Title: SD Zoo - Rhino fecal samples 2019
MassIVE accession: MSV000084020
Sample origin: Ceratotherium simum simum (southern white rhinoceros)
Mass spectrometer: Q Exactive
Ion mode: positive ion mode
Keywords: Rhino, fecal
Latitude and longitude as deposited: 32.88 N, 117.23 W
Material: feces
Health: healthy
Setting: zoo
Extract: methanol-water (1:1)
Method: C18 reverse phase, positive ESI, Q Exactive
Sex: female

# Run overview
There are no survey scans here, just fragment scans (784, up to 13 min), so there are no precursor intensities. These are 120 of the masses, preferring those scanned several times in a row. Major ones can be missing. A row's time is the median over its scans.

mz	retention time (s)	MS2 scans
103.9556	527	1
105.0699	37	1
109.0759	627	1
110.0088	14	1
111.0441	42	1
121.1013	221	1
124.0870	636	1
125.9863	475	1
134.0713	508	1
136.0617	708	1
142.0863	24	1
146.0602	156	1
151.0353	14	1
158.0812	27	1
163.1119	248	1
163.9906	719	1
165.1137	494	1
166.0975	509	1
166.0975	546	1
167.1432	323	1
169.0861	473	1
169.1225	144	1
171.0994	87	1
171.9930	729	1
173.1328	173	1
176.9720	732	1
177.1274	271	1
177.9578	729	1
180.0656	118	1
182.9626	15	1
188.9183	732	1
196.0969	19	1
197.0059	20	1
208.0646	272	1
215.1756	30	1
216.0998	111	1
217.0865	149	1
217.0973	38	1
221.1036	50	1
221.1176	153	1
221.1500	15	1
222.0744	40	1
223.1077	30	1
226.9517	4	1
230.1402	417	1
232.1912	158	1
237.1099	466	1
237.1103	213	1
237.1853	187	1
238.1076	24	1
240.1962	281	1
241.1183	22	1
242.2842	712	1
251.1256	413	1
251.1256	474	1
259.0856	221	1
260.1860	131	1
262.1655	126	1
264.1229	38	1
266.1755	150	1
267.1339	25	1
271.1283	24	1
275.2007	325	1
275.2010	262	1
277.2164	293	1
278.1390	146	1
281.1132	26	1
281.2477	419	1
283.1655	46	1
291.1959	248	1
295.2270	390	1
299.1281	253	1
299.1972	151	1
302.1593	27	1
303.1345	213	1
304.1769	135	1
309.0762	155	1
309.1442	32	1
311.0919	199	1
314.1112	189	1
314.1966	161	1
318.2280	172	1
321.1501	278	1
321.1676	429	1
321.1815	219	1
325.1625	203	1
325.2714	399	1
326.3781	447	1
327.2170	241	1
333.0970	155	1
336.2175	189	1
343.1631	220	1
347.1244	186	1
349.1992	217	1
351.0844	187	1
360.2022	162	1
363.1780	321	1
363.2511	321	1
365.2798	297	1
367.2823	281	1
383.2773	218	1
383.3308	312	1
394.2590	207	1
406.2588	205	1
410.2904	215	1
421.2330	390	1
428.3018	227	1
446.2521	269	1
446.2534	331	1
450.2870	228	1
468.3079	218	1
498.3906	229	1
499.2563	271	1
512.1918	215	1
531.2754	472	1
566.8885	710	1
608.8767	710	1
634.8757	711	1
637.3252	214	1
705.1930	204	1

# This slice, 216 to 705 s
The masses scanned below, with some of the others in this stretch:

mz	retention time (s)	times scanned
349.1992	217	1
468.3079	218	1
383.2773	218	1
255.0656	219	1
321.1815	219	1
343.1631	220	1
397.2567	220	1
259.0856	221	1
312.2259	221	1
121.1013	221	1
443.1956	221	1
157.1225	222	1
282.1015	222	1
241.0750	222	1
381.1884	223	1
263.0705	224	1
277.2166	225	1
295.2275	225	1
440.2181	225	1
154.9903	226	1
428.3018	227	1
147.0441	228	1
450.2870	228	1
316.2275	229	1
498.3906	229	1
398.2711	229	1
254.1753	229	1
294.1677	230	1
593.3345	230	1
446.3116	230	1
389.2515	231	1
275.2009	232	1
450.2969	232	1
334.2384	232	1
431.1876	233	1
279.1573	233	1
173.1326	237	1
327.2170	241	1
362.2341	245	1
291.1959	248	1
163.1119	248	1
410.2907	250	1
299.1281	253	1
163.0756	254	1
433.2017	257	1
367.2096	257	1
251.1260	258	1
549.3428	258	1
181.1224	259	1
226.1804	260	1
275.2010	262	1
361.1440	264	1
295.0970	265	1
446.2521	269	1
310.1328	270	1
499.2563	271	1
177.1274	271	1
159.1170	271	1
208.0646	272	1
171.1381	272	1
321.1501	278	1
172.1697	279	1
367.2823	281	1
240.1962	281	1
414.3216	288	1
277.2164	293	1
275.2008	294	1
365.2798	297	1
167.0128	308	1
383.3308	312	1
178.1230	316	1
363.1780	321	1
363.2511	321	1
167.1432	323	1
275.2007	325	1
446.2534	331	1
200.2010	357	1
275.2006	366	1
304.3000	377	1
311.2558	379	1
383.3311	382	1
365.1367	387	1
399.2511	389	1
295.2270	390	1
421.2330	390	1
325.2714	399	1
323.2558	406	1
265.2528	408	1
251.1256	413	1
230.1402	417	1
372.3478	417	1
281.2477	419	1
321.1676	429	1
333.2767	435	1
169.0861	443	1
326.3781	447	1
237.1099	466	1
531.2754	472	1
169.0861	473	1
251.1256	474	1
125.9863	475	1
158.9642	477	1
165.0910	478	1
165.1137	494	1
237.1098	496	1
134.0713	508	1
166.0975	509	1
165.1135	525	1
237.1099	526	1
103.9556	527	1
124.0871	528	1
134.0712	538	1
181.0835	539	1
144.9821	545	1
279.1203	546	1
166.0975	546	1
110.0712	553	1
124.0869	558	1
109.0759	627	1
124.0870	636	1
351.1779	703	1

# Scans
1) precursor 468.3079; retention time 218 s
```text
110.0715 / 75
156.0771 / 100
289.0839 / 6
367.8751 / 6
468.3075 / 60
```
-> C24H42N3O6+; most likely C24H41N3O6 as [M+H]+. No structure assigned. A better scan would help confirm this. Estimated probability 0.78.
Fragment ions:
- 110.0715: C5H8N3+
- 156.0771: C6H10N3O2+
- 468.3075: C24H42N3O6+ precursor

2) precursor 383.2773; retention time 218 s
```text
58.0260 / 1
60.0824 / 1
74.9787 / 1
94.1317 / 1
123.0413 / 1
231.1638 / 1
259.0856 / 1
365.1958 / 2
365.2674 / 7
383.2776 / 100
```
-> C20H40NaO5+; most likely C20H40O5 as [M+Na]+. No structure assigned.

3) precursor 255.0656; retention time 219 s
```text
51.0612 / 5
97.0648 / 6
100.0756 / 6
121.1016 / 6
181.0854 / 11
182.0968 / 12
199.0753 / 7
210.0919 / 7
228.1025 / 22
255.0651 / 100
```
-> Fragments with one fitting formula: 100.0756 C5H10NO+, 97.0648 C6H9O+.

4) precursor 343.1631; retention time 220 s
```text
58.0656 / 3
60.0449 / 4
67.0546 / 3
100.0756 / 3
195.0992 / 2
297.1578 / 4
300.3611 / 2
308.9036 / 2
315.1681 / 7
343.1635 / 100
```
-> Ion formula probably C17H24N2NaO4+. Estimated probability 0.74.
Fragment ions:
- 58.0656: C3H8N+
- 60.0449: C2H6NO+
- 67.0546: C5H7+
- 100.0756: C5H10NO+
- 195.0992: C9H16NaO3+ (C8H8N2O lost)
- 297.1578: C16H22N2NaO2+ (CH2O2 lost)
- 315.1681: C16H24N2NaO3+ (CO lost)
- 343.1635: C17H24N2NaO4+ precursor

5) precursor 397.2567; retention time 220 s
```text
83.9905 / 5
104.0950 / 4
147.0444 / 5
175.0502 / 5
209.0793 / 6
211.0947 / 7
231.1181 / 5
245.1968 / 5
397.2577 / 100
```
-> Ion formula probably C20H38NaO6+. A better scan would help confirm this.

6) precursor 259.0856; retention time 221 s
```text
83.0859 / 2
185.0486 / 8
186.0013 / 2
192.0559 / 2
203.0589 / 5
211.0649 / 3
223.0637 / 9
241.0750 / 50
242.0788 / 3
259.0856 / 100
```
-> Reads as metal adduct ion. Estimated probability 0.90.

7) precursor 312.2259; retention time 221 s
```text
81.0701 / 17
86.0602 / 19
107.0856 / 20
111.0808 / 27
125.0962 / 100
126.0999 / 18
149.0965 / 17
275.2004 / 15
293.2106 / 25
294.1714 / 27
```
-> Ion formula probably C18H31O4+. What was isolated is the M+1 isotope of that ion. Estimated probability 0.66.

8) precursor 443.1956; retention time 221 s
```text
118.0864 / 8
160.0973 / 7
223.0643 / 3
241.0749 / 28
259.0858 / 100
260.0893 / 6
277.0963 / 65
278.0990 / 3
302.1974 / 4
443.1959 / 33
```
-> Fragments with one fitting formula: 160.0973 C7H14NO3+, 118.0864 C5H12NO2+.

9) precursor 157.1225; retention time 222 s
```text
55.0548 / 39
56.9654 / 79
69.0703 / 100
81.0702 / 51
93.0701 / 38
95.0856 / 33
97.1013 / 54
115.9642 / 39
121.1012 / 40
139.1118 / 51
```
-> C9H17O2+; most likely C9H16O2 as [M+H]+. No structure assigned. Estimated probability 0.96. Class: Lactones.
Possible structures for C9H16O2 [M+H]+ (probability):
- Delta-nonalactone, CCCCC1CCCC(=O)O1 (0.37)
- 3-Methyl-4-octanolide, CCCCC1OC(=O)CC1C (0.13)
- -Nonanolactone, CCCCCC1CCC(=O)O1 (0.09)
- 4-hexyloxetan-2-one, CCCCCCC1CC(=O)O1 (0.06)
- 4-methyl-4-pentyloxetan-2-one, CCCCCC1(C)CC(=O)O1 (0.04)
- none of these (0.31)
Fragment ions:
- 55.0548: C4H7+ (C5H10O2 lost)
- 69.0703: C5H9+ (C4H8O2 lost)
- 81.0702: C6H9+ (C3H8O2 lost)
- 93.0701: C7H9+
- 95.0856: C7H11+ (C2H6O2 lost)
- 97.1013: C7H13+ (C2H4O2 lost)
- 121.1012: C9H13+ (2 H2O lost)
- 139.1118: C9H15O+ (H2O lost)

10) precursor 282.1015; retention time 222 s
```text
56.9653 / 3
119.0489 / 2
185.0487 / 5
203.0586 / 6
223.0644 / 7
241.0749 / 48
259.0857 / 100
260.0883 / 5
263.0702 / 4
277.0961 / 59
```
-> Reads as metal adduct ion. Estimated probability 0.75.

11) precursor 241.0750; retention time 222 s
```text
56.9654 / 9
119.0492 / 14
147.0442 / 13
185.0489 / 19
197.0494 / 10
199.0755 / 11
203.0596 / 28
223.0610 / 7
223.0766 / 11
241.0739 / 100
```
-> Likely calcium adduct ion: CaC7H20NO3Cl+. Estimated probability 0.51.

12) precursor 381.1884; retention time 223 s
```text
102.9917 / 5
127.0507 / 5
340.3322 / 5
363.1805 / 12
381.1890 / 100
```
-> Ion formula probably C18H30NaO7+. A better scan would help confirm this.

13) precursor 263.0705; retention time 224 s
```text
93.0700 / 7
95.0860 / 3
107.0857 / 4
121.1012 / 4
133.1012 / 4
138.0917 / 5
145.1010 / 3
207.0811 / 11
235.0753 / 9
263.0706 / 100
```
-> Ion formula probably C17H11O3+. A better scan would help confirm this.

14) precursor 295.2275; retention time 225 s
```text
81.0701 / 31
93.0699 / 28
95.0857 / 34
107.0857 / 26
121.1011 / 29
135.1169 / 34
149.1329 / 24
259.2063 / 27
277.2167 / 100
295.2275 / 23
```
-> The ion is C18H31O3+. Estimated probability 1.00.
Fragment ions:
- 81.0701: C6H9+
- 93.0699: C7H9+
- 95.0857: C7H11+
- 107.0857: C8H11+ (C10H20O3 lost)
- 121.1011: C9H13+ (C9H18O3 lost)
- 135.1169: C10H15+ (C8H16O3 lost)
- 149.1329: C11H17+ (C7H14O3 lost)
- 259.2063: C18H27O+ (2 H2O lost)
- 277.2167: C18H29O2+ (H2O lost)
- 295.2275: C18H31O3+ precursor

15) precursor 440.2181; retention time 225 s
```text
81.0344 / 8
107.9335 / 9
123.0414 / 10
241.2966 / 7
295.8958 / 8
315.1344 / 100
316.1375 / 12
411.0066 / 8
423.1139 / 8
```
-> Ion formula probably C24H30N3O5+. Estimated probability 0.51.
Possible structures for C24H29N3O5 [M+H]+ (probability):
- O=C(NC1CCCCC1)NC1COC2C(OC(=O)Nc3cccc4ccccc34)COC12 (0.14)
- none of these (0.86)
Fragment ions:
- 81.0344: C5H5O+
- 315.1344: C17H19N2O4+ (C7H11NO lost)

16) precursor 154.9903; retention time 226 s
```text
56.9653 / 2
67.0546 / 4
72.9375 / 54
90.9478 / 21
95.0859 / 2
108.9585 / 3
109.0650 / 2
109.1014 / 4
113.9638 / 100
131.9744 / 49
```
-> Reads as inorganic or metal-containing ion. Estimated probability 0.80.

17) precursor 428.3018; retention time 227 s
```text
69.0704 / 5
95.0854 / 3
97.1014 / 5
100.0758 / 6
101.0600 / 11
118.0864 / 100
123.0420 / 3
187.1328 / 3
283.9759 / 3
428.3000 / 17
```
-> Ion formula probably C23H42NO6+. A better scan would help confirm this. Estimated probability 0.62.
Fragment ions:
- 69.0704: C5H9+
- 97.1014: C7H13+
- 100.0758: C5H10NO+
- 101.0600: C5H9O2+
- 118.0864: C5H12NO2+
- 428.3000: C23H42NO6+ precursor

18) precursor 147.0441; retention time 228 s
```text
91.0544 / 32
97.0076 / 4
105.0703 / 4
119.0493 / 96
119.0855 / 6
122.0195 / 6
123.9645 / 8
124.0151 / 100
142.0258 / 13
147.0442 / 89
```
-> The ion is C9H7O2+. Estimated probability 1.00.
Fragment ions:
- 91.0544: C7H7+ (C2O2 lost)
- 119.0493: C8H7O+ (CO lost)
- 147.0442: C9H7O2+ precursor

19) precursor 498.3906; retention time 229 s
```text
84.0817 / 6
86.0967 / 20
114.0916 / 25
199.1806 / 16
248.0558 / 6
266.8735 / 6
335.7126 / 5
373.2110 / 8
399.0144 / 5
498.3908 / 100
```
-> Ion formula probably C27H52N3O5+. A better scan would help confirm this. Estimated probability 0.69.
Fragment ions:
- 84.0817: C5H10N+
- 86.0967: C5H12N+
- 114.0916: C6H12NO+
- 199.1806: C11H23N2O+
- 498.3908: C27H52N3O5+ precursor

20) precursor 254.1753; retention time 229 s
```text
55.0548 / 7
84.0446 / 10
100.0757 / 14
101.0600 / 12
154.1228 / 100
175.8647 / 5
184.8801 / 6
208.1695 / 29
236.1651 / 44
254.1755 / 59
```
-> C14H24NO3+; most likely C14H23NO3 as [M+H]+. No structure assigned. Estimated probability 0.84.
Fragment ions:
- 55.0548: C4H7+ (C10H17NO3 lost)
- 84.0446: C4H6NO+ (C10H18O2 lost)
- 100.0757: C5H10NO+ (C9H14O2 lost)
- 101.0600: C5H9O2+ (C9H15NO lost)
- 154.1228: C9H16NO+ (C5H8O2 lost)
- 208.1695: C13H22NO+ (CH2O2 lost)
- 236.1651: C14H22NO2+ (H2O lost)
- 254.1755: C14H24NO3+ precursor

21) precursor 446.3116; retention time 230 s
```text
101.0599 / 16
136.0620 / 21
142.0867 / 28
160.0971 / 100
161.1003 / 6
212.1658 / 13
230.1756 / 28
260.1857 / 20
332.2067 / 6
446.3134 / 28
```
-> Ion formula probably C23H44NO7+. Estimated probability 0.54.
Possible structures for C23H43NO7 [M+H]+ (probability):
- CCC1CCC(C)C(OC2C(C)CC(C)C(OC3OCC(C)(O)C(NC)C3O)C2O)O1 (0.33)
- none of these (0.67)
Fragment ions:
- 101.0599: C5H9O2+
- 142.0867: C7H12NO2+
- 160.0971: C7H14NO3+
- 230.1756: C12H24NO3+
- 260.1857: C13H26NO4+ (C10H18O3 lost)
- 332.2067: C16H30NO6+ (C7H14O lost)
- 446.3134: C23H44NO7+ precursor

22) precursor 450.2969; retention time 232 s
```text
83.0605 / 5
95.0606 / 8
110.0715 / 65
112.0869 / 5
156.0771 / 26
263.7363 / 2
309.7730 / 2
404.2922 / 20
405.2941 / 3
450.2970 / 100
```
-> C24H40N3O5+; most likely C24H39N3O5 as [M+H]+. No structure assigned. Estimated probability 0.77. Class: Carboxylic acids and derivatives.
Fragment ions:
- 83.0605: C4H7N2+
- 95.0606: C5H7N2+
- 110.0715: C5H8N3+
- 112.0869: C5H10N3+
- 156.0771: C6H10N3O2+
- 404.2922: C23H38N3O3+ (CH2O2 lost)
- 450.2970: C24H40N3O5+ precursor

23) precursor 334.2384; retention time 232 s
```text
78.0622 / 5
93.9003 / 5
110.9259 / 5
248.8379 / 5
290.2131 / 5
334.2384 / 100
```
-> Ion formula probably C20H32NO3+.

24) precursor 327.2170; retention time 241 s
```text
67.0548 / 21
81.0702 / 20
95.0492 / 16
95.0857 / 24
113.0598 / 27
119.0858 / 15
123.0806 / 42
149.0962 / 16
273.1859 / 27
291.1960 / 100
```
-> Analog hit: FA 18:2;O3 | [M+H-H2O]+ | delta +15.9949 | +O. 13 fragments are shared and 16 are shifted. That gives C18H31O5+. The link is tentative.
Fragment ions:
- 67.0548: C5H7+
- 81.0702: C6H9+
- 95.0492: C6H7O+
- 95.0857: C7H11+
- 113.0598: C6H9O2+
- 119.0858: C9H11+
- 123.0806: C8H11O+
- 149.0962: C10H13O+ (C8H18O4 lost)
- 273.1859: C18H25O2+ (3 H2O lost)
- 291.1960: C18H27O3+ (2 H2O lost)

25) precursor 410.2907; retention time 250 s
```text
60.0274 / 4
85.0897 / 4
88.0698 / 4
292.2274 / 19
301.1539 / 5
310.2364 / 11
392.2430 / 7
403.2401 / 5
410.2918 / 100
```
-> Ion formula probably C23H40NO5+.

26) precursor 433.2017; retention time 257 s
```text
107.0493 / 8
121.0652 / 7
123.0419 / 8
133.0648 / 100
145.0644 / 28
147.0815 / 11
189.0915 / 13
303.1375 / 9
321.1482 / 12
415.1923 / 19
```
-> C27H29O5+; most likely C27H28O5 as [M+H]+. No structure assigned. Estimated probability 0.76.
Possible structures for C27H28O5 [M+H]+ (probability):
- Oc1ccc(C=CCC2CC(C(O)c3ccc(O)cc3)COC2c2ccc(O)cc2)cc1 (0.48)
- none of these (0.52)
Fragment ions:
- 107.0493: C7H7O+
- 121.0652: C8H9O+
- 133.0648: C9H9O+
- 145.0644: C10H9O+
- 147.0815: C10H11O+
- 189.0915: C12H13O2+
- 303.1375: C21H19O2+ (C6H10O3 lost)
- 321.1482: C21H21O3+ (C6H8O2 lost)

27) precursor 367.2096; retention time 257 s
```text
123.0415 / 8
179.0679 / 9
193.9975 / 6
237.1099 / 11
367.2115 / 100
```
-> The ion is C18H32NaO6+. Estimated probability 0.95.
Fragment ions:
- 123.0415: C5H8NaO2+
- 179.0679: C8H12NaO3+ (C10H20O3 lost)
- 237.1099: C11H18NaO4+ (C7H14O2 lost)
- 367.2115: C18H32NaO6+ precursor

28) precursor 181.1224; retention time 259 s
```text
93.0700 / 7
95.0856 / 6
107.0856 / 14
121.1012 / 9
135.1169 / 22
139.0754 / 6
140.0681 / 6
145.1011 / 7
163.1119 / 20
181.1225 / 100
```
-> [M+H]+ of C11H16O2. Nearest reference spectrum Dihydroactinidiolide, CC1(C)CCCC2(C)OC(=O)C=C12; the fit is partial, so an isomer is as likely. (Organoheterocyclic compounds / Benzofurans).
Fragment ions:
- 93.0700: C7H9+ (C4H8O2 lost)
- 95.0856: C7H11+ (C4H6O2 lost)
- 107.0856: C8H11+ (C3H6O2 lost)
- 121.1012: C9H13+ (C2H4O2 lost)
- 135.1169: C10H15+ (CH2O2 lost)
- 139.0754: C8H11O2+ (C3H6 lost)
- 145.1011: C11H13+ (2 H2O lost)
- 163.1119: C11H15O+ (H2O lost)
- 181.1225: C11H17O2+ precursor

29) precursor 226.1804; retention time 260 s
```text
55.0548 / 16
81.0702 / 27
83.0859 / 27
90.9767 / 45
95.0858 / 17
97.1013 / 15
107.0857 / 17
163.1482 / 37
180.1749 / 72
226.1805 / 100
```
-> The ion is C13H24NO2+. Estimated probability 1.00.
Fragment ions:
- 55.0548: C4H7+ (C9H17NO2 lost)
- 81.0702: C6H9+ (C7H15NO2 lost)
- 83.0859: C6H11+ (C7H13NO2 lost)
- 95.0858: C7H11+ (C6H13NO2 lost)
- 97.1013: C7H13+ (C6H11NO2 lost)
- 107.0857: C8H11+ (C5H13NO2 lost)
- 163.1482: C12H19+ (CH5NO2 lost)
- 180.1749: C12H22N+ (CH2O2 lost)
- 226.1805: C13H24NO2+ precursor

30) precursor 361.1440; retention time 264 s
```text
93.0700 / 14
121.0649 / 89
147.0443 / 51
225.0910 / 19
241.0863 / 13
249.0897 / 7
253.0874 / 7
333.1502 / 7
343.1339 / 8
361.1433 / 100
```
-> Precursor ion composition C23H21O4+; no structure assigned.
Fragment ions:
- 93.0700: C7H9+
- 121.0649: C8H9O+
- 147.0443: C9H7O2+
- 225.0910: C15H13O2+ (C8H8O2 lost)
- 241.0863: C15H13O3+ (C8H8O lost)
- 343.1339: C23H19O3+ (H2O lost)
- 361.1433: C23H21O4+ precursor

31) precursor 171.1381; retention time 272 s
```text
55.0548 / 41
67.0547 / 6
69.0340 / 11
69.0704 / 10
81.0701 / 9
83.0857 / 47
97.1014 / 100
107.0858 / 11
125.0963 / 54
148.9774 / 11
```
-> The ion is C10H19O2+. Estimated probability 1.00.
Fragment ions:
- 55.0548: C4H7+ (C6H12O2 lost)
- 67.0547: C5H7+ (C5H12O2 lost)
- 69.0340: C4H5O+ (C6H14O lost)
- 69.0704: C5H9+ (C5H10O2 lost)
- 81.0701: C6H9+ (C4H10O2 lost)
- 83.0857: C6H11+ (C4H8O2 lost)
- 97.1014: C7H13+ (C3H6O2 lost)
- 107.0858: C8H11+
- 125.0963: C8H13O+ (C2H6O lost)

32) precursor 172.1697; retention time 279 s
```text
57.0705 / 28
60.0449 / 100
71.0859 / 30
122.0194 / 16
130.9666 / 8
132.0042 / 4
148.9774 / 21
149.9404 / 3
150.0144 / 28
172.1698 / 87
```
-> C10H22NO+; most likely C10H21NO as [M+H]+. No structure assigned. Estimated probability 0.99.
Possible structures for C10H21NO [M+H]+ (probability):
- N-octan-3-ylacetamide, CCCCCC(CC)NC(C)=O (0.10)
- none of these (0.90)
Fragment ions:
- 57.0705: C4H9+ (C6H13NO lost)
- 60.0449: C2H6NO+ (C8H16 lost)
- 71.0859: C5H11+ (C5H11NO lost)
- 172.1698: C10H22NO+ precursor

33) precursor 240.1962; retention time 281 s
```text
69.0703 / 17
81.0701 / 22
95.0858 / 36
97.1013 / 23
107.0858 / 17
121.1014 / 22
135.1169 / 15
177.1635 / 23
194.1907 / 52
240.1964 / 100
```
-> The ion is C14H26NO2+. Estimated probability 1.00.
Possible structures (probability):
- 14-amino-14-oxotetradecanoic acid, NC(=O)CCCCCCCCCCCCC(=O)O as [M+H-H2O]+ (in silico) (0.11)
- azacyclopentadecane-2,15-dione, O=C1CCCCCCCCCCCCC(=O)N1 as [M+H]+ (0.09)
- 13-cyanotridecanoic acid, N#CCCCCCCCCCCCCC(=O)O as [M+H]+ (0.05)
- none of these (0.75)
Fragment ions:
- 69.0703: C5H9+ (C9H17NO2 lost)
- 81.0701: C6H9+ (C8H17NO2 lost)
- 95.0858: C7H11+ (C7H15NO2 lost)
- 97.1013: C7H13+ (C7H13NO2 lost)
- 107.0858: C8H11+ (C6H15NO2 lost)
- 121.1014: C9H13+ (C5H13NO2 lost)
- 135.1169: C10H15+ (C4H11NO2 lost)
- 177.1635: C13H21+ (CH5NO2 lost)
- 194.1907: C13H24N+ (CH2O2 lost)
- 240.1964: C14H26NO2+ precursor

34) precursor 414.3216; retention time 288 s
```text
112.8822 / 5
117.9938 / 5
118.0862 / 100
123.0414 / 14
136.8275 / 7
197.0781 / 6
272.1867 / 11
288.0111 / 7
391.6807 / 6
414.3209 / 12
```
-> C23H44NO5+; most likely C23H43NO5 as [M+H]+. No structure assigned. Estimated probability 0.73.
Possible structures for C23H43NO5 [M+H]+ (probability):
- 18-[[(1S)-1-carboxybutyl]amino]-18-oxooctadecanoic acid, CCCC(NC(=O)CCCCCCCCCCCCCCCCC(=O)O)C(=O)O (0.16)
- CC(C)C(NC(=O)CCCCCCCCCCCCCCCCC(=O)O)C(=O)O (in silico) (0.09)
- none of these (0.75)
Fragment ions:
- 118.0862: C5H12NO2+
- 272.1867: C14H26NO4+ (C9H18O lost)
- 414.3209: C23H44NO5+ precursor

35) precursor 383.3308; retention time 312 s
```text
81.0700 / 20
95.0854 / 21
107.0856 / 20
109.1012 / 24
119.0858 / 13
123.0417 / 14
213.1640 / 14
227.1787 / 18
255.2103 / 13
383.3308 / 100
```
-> The ion is C27H43O+. Estimated probability 0.94. Class: Steroids and steroid derivatives.
Possible structures (probability):
- zymosterone, CC(C)=CCCC(C)C1CCC2C3=C(CCC21C)C1(C)CCC(=O)CC1CC3 as [M+H]+ (0.16)
- CC(CO)C(O)CCC(C)C1CCC2C3=CC=C4CCCCC4(C)C3CCC21C as [M+H-H2O]+ (0.10)
- 20,22-dihydroxycholesterol, CC(C)CCC(O)C(C)(O)C1CCC2C3CC=C4CC(O)CCC4(C)C3CCC21C as [M+H-2H2O]+ (0.03)
- none of these (0.71)
Fragment ions:
- 81.0700: C6H9+
- 95.0854: C7H11+
- 107.0856: C8H11+
- 109.1012: C8H13+
- 119.0858: C9H11+
- 213.1640: C16H21+ (C11H22O lost)
- 255.2103: C19H27+ (C8H16O lost)
- 383.3308: C27H43O+ precursor

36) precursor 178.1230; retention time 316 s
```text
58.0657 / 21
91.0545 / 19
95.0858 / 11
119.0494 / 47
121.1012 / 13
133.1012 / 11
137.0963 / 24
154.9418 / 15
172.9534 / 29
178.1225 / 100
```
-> The ion is C11H16NO+. Estimated probability 0.94.
Fragment ions:
- 58.0657: C3H8N+ (C8H8O lost)
- 91.0545: C7H7+ (C4H9NO lost)
- 95.0858: C7H11+ (C4H5NO lost)
- 119.0494: C8H7O+ (C3H9N lost)
- 121.1012: C9H13+ (C2H3NO lost)
- 133.1012: C10H13+ (CH3NO lost)
- 137.0963: C9H13O+ (C2H3N lost)
- 178.1225: C11H16NO+ precursor

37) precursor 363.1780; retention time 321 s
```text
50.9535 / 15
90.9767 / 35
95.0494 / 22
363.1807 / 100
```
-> Ion formula probably C18H28NaO6+. This ion alone may not settle the call.

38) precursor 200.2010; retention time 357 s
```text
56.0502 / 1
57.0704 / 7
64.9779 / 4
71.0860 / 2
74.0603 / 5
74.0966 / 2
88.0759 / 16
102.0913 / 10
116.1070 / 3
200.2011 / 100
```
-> C12H26NO+; most likely C12H25NO as [M+H]+. No structure assigned. Estimated probability 0.98. Class: Fatty Acyls.
Possible structures for C12H25NO [M+H]+ (probability):
- Dodecanamide, CCCCCCCCCCCC(N)=O (0.38)
- N,N-Dimethyldecanamide, CCCCCCCCCC(=O)N(C)C (0.06)
- none of these (0.56)
Fragment ions:
- 56.0502: C3H6N+ (C9H20O lost)
- 57.0704: C4H9+ (C8H17NO lost)
- 71.0860: C5H11+ (C7H15NO lost)
- 74.0603: C3H8NO+ (C9H18 lost)
- 74.0966: C4H12N+ (C8H14O lost)
- 88.0759: C4H10NO+ (C8H16 lost)
- 102.0913: C5H12NO+ (C7H14 lost)
- 116.1070: C6H14NO+ (C6H12 lost)
- 200.2011: C12H26NO+ precursor

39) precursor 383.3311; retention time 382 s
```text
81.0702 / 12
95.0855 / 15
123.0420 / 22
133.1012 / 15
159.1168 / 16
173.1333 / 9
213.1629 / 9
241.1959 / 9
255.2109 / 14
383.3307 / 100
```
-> The ion is C27H43O+. Estimated probability 0.98. Class: Steroids and steroid derivatives.
Possible structures (probability):
- C=C(C)CCCC(C)C1CCC2C3=CC=C4CC(O)CCC4(C)C3CCC21C as [M+H]+ (0.15)
- cholest-5-ene-3beta,7alpha,26-triol, CC(CO)CCCC(C)C1CCC2C3C(O)C=C4CC(O)CCC4(C)C3CCC12C as [M+H-2H2O]+ (0.13)
- none of these (0.72)
Fragment ions:
- 81.0702: C6H9+
- 95.0855: C7H11+
- 133.1012: C10H13+
- 159.1168: C12H15+
- 173.1333: C13H17+
- 241.1959: C18H25+ (C9H18O lost)
- 255.2109: C19H27+ (C8H16O lost)
- 383.3307: C27H43O+ precursor

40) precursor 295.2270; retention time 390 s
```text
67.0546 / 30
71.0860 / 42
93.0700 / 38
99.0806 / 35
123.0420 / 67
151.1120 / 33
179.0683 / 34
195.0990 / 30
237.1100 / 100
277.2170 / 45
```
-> The ion is C18H31O3+. Estimated probability 1.00.
Fragment ions:
- 67.0546: C5H7+
- 71.0860: C5H11+
- 93.0700: C7H9+
- 99.0806: C6H11O+ (C12H20O2 lost)
- 151.1120: C10H15O+ (C8H16O2 lost)
- 277.2170: C18H29O2+ (H2O lost)

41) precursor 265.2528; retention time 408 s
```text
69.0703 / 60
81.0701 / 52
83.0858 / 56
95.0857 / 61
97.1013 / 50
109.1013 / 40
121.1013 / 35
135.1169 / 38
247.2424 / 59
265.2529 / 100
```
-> The ion is C18H33O+. Estimated probability 1.00. Class: Fatty Acyls.
Fragment ions:
- 69.0703: C5H9+ (C13H24O lost)
- 81.0701: C6H9+ (C12H24O lost)
- 83.0858: C6H11+ (C12H22O lost)
- 95.0857: C7H11+ (C11H22O lost)
- 97.1013: C7H13+ (C11H20O lost)
- 109.1013: C8H13+ (C10H20O lost)
- 121.1013: C9H13+ (C9H20O lost)
- 135.1169: C10H15+ (C8H18O lost)
- 247.2424: C18H31+ (H2O lost)
- 265.2529: C18H33O+ precursor

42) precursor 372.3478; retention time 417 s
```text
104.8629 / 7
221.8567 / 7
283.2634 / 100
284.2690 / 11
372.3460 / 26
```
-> The ion is C22H46NO3+. Estimated probability 0.99.
Fragment ions:
- 283.2634: C18H35O2+ (C4H11NO lost)
- 372.3460: C22H46NO3+ precursor

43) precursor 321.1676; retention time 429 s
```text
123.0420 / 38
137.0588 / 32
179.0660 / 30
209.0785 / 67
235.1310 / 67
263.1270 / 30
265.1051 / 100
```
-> Ion formula probably C16H26NaO5+. Estimated probability 0.68.
Possible structures for C16H26O5 [M+Na]+ (probability):
- dibutyl 7-oxabicyclo[2.2.1]heptane-2,3-dicarboxylate, CCCCOC(=O)C1C2CCC(O2)C1C(=O)OCCCC (0.13)
- none of these (0.87)
Fragment ions:
- 123.0420: C5H8NaO2+ (C11H18O3 lost)
- 209.0785: C9H14NaO4+ (C7H12O lost)
- 235.1310: C12H20NaO3+ (C4H6O2 lost)
- 265.1051: C12H18NaO5+ (C4H8 lost)

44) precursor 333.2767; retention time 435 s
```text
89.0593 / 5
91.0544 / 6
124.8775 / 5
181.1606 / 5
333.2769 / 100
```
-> Ion formula probably C20H38NaO2+. This ion alone may not settle the call. Estimated probability 0.89.
Fragment ions:
- 91.0544: C7H7+
- 333.2769: C20H38NaO2+ precursor

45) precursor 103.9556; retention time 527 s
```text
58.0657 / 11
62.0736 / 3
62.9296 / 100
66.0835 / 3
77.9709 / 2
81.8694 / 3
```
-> Reads as inorganic or metal-containing ion. Estimated probability 0.65.

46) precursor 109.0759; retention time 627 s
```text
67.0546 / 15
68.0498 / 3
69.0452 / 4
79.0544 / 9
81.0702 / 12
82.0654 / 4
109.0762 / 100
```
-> C6H9N2+; most likely C6H8N2 as [M+H]+. No structure assigned. Estimated probability 0.99.
Possible structures for C6H8N2 [M+H]+ (probability):
- 2,6-dimethylpyrazine, Cc1cncc(C)n1 (0.14)
- 2,5-dimethylpyrazine, Cc1cnc(C)cn1 (0.05)
- none of these (0.81)
Fragment ions:
- 67.0546: C5H7+ (CH2N2 lost)
- 68.0498: C4H6N+ (C2H3N lost)
- 69.0452: C3H5N2+ (C3H4 lost)
- 82.0654: C5H8N+ (HCN lost)
- 109.0762: C6H9N2+ precursor

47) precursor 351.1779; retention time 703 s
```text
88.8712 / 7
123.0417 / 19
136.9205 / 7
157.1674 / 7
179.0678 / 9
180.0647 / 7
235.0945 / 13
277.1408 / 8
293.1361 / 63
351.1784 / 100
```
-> C17H28NaO6+; most likely C17H28O6 as [M+Na]+. No structure assigned. Estimated probability 0.89.
Possible structures for C17H28O6 [M+Na]+ (probability):
- CC(=O)OC1C2OC(C)(C)OC2CCC12OC(C)(C)OC2(C)C (0.11)
- CC(C)C=CC1(O)C(C2COC(C)(C)O2)OC2OC(C)(C)OC21 (0.05)
- none of these (0.84)
Fragment ions:
- 123.0417: C5H8NaO2+
- 179.0678: C8H12NaO3+ (C9H16O3 lost)
- 235.0945: C11H16NaO4+ (C6H12O2 lost)
- 277.1408: C14H22NaO4+ (C3H6O2 lost)
- 293.1361: C14H22NaO5+ (C3H6O lost)
- 351.1784: C17H28NaO6+ precursor

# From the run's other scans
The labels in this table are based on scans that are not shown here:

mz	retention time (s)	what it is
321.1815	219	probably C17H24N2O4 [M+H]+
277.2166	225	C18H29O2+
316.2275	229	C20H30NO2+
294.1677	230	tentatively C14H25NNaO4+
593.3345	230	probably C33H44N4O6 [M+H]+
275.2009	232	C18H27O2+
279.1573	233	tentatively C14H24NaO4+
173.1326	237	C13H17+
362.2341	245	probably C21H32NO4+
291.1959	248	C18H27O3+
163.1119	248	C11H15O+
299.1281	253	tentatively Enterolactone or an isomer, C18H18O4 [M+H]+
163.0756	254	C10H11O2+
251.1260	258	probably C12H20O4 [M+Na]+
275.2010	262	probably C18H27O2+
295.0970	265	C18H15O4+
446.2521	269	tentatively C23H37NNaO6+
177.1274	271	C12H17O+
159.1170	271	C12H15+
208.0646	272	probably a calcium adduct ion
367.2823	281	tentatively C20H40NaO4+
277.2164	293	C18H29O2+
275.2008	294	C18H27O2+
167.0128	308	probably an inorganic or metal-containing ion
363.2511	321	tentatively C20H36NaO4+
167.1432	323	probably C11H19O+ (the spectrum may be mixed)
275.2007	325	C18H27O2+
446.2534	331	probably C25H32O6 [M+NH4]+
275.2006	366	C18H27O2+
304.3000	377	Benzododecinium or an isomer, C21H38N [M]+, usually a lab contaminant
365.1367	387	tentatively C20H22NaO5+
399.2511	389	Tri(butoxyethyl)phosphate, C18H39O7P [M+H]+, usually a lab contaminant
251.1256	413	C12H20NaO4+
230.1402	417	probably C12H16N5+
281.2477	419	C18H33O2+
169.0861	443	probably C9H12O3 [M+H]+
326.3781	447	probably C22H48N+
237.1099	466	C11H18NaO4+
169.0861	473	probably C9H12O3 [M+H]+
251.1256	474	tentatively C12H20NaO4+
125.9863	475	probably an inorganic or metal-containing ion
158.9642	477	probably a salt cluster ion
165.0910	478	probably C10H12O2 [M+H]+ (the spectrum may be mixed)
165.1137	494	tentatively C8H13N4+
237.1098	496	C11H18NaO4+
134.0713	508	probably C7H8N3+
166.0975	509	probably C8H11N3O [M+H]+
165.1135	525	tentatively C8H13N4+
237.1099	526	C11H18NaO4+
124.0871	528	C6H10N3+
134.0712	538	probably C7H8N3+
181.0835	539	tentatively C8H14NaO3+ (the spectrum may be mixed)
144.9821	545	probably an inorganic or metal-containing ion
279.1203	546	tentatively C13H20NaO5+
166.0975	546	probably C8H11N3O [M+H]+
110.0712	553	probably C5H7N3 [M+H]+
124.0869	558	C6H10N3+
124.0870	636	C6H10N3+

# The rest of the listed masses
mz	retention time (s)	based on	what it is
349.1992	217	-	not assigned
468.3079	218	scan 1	probably C24H41N3O6 [M+H]+
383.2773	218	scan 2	probably C20H40O5 [M+Na]+
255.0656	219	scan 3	not assigned
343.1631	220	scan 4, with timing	probably [M+Na]+ of the molecule that gives 321.1815 (C17H24N2O4)
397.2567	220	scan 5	tentatively C20H38NaO6+
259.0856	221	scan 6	probably a metal adduct ion
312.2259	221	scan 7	perhaps an isotope peak of C18H31O4+
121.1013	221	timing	probably [M+H-2H2O]+ of the molecule that gives 157.1225 (C9H16O2)
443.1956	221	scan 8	not assigned
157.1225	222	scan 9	probably C9H16O2 [M+H]+
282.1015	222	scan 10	probably a metal adduct ion
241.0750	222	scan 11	probably a calcium adduct ion
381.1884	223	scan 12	tentatively C18H30NaO7+
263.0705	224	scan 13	tentatively C17H11O3+
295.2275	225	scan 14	C18H31O3+
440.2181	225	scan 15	tentatively C24H30N3O5+
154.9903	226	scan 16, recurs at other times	probably an inorganic or metal-containing ion (perhaps background, or a peak's tail)
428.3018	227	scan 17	tentatively C23H42NO6+
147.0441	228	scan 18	C9H7O2+
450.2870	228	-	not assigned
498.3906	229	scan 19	tentatively C27H52N3O5+
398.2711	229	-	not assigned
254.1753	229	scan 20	probably C14H23NO3 [M+H]+
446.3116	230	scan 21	tentatively C23H44NO7+
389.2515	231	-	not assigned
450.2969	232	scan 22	probably C24H39N3O5 [M+H]+
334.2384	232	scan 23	tentatively C20H32NO3+
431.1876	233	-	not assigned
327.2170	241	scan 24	C18H31O5+
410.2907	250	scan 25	tentatively C23H40NO5+
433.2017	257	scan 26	probably C27H28O5 [M+H]+
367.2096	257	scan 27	C18H32NaO6+
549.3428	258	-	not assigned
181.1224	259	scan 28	tentatively Dihydroactinidiolide or an isomer, C11H16O2 [M+H]+
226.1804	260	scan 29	C13H24NO2+
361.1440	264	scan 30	C23H21O4+
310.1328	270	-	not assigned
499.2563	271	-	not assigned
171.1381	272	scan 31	C10H19O2+
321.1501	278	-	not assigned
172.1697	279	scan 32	probably C10H21NO [M+H]+
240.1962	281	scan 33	C14H26NO2+
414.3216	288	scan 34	probably C23H43NO5 [M+H]+
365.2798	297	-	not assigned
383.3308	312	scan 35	C27H43O+
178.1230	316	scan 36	C11H16NO+
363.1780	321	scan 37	tentatively C18H28NaO6+
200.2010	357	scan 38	probably C12H25NO [M+H]+
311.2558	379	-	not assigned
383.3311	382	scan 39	C27H43O+
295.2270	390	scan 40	C18H31O3+
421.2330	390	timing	probably [M+Na]+ of the molecule that gives 399.2511 (Tri(butoxyethyl)phosphate), usually a lab contaminant
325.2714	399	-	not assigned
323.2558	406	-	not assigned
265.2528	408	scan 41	C18H33O+
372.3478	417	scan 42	C22H46NO3+
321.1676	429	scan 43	tentatively C16H26NaO5+
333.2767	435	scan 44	tentatively C20H38NaO2+
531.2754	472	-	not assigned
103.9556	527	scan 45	probably an inorganic or metal-containing ion
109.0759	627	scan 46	probably C6H8N2 [M+H]+
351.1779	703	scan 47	probably C17H28O6 [M+Na]+

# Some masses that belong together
- At 219 s, 2 masses probably come from one molecule, C17H24N2O4: 321.1815 [M+H]+ and 343.1631 [M+Na]+.
- At 222 s, 2 masses probably come from one molecule, C9H16O2: 157.1225 [M+H]+ and 121.1013 [M+H-2H2O]+.
- At 389 s, 2 masses probably come from one molecule, Tri(butoxyethyl)phosphate (C18H39O7P), usually a lab contaminant: 399.2511 [M+H]+ and 421.2330 [M+Na]+.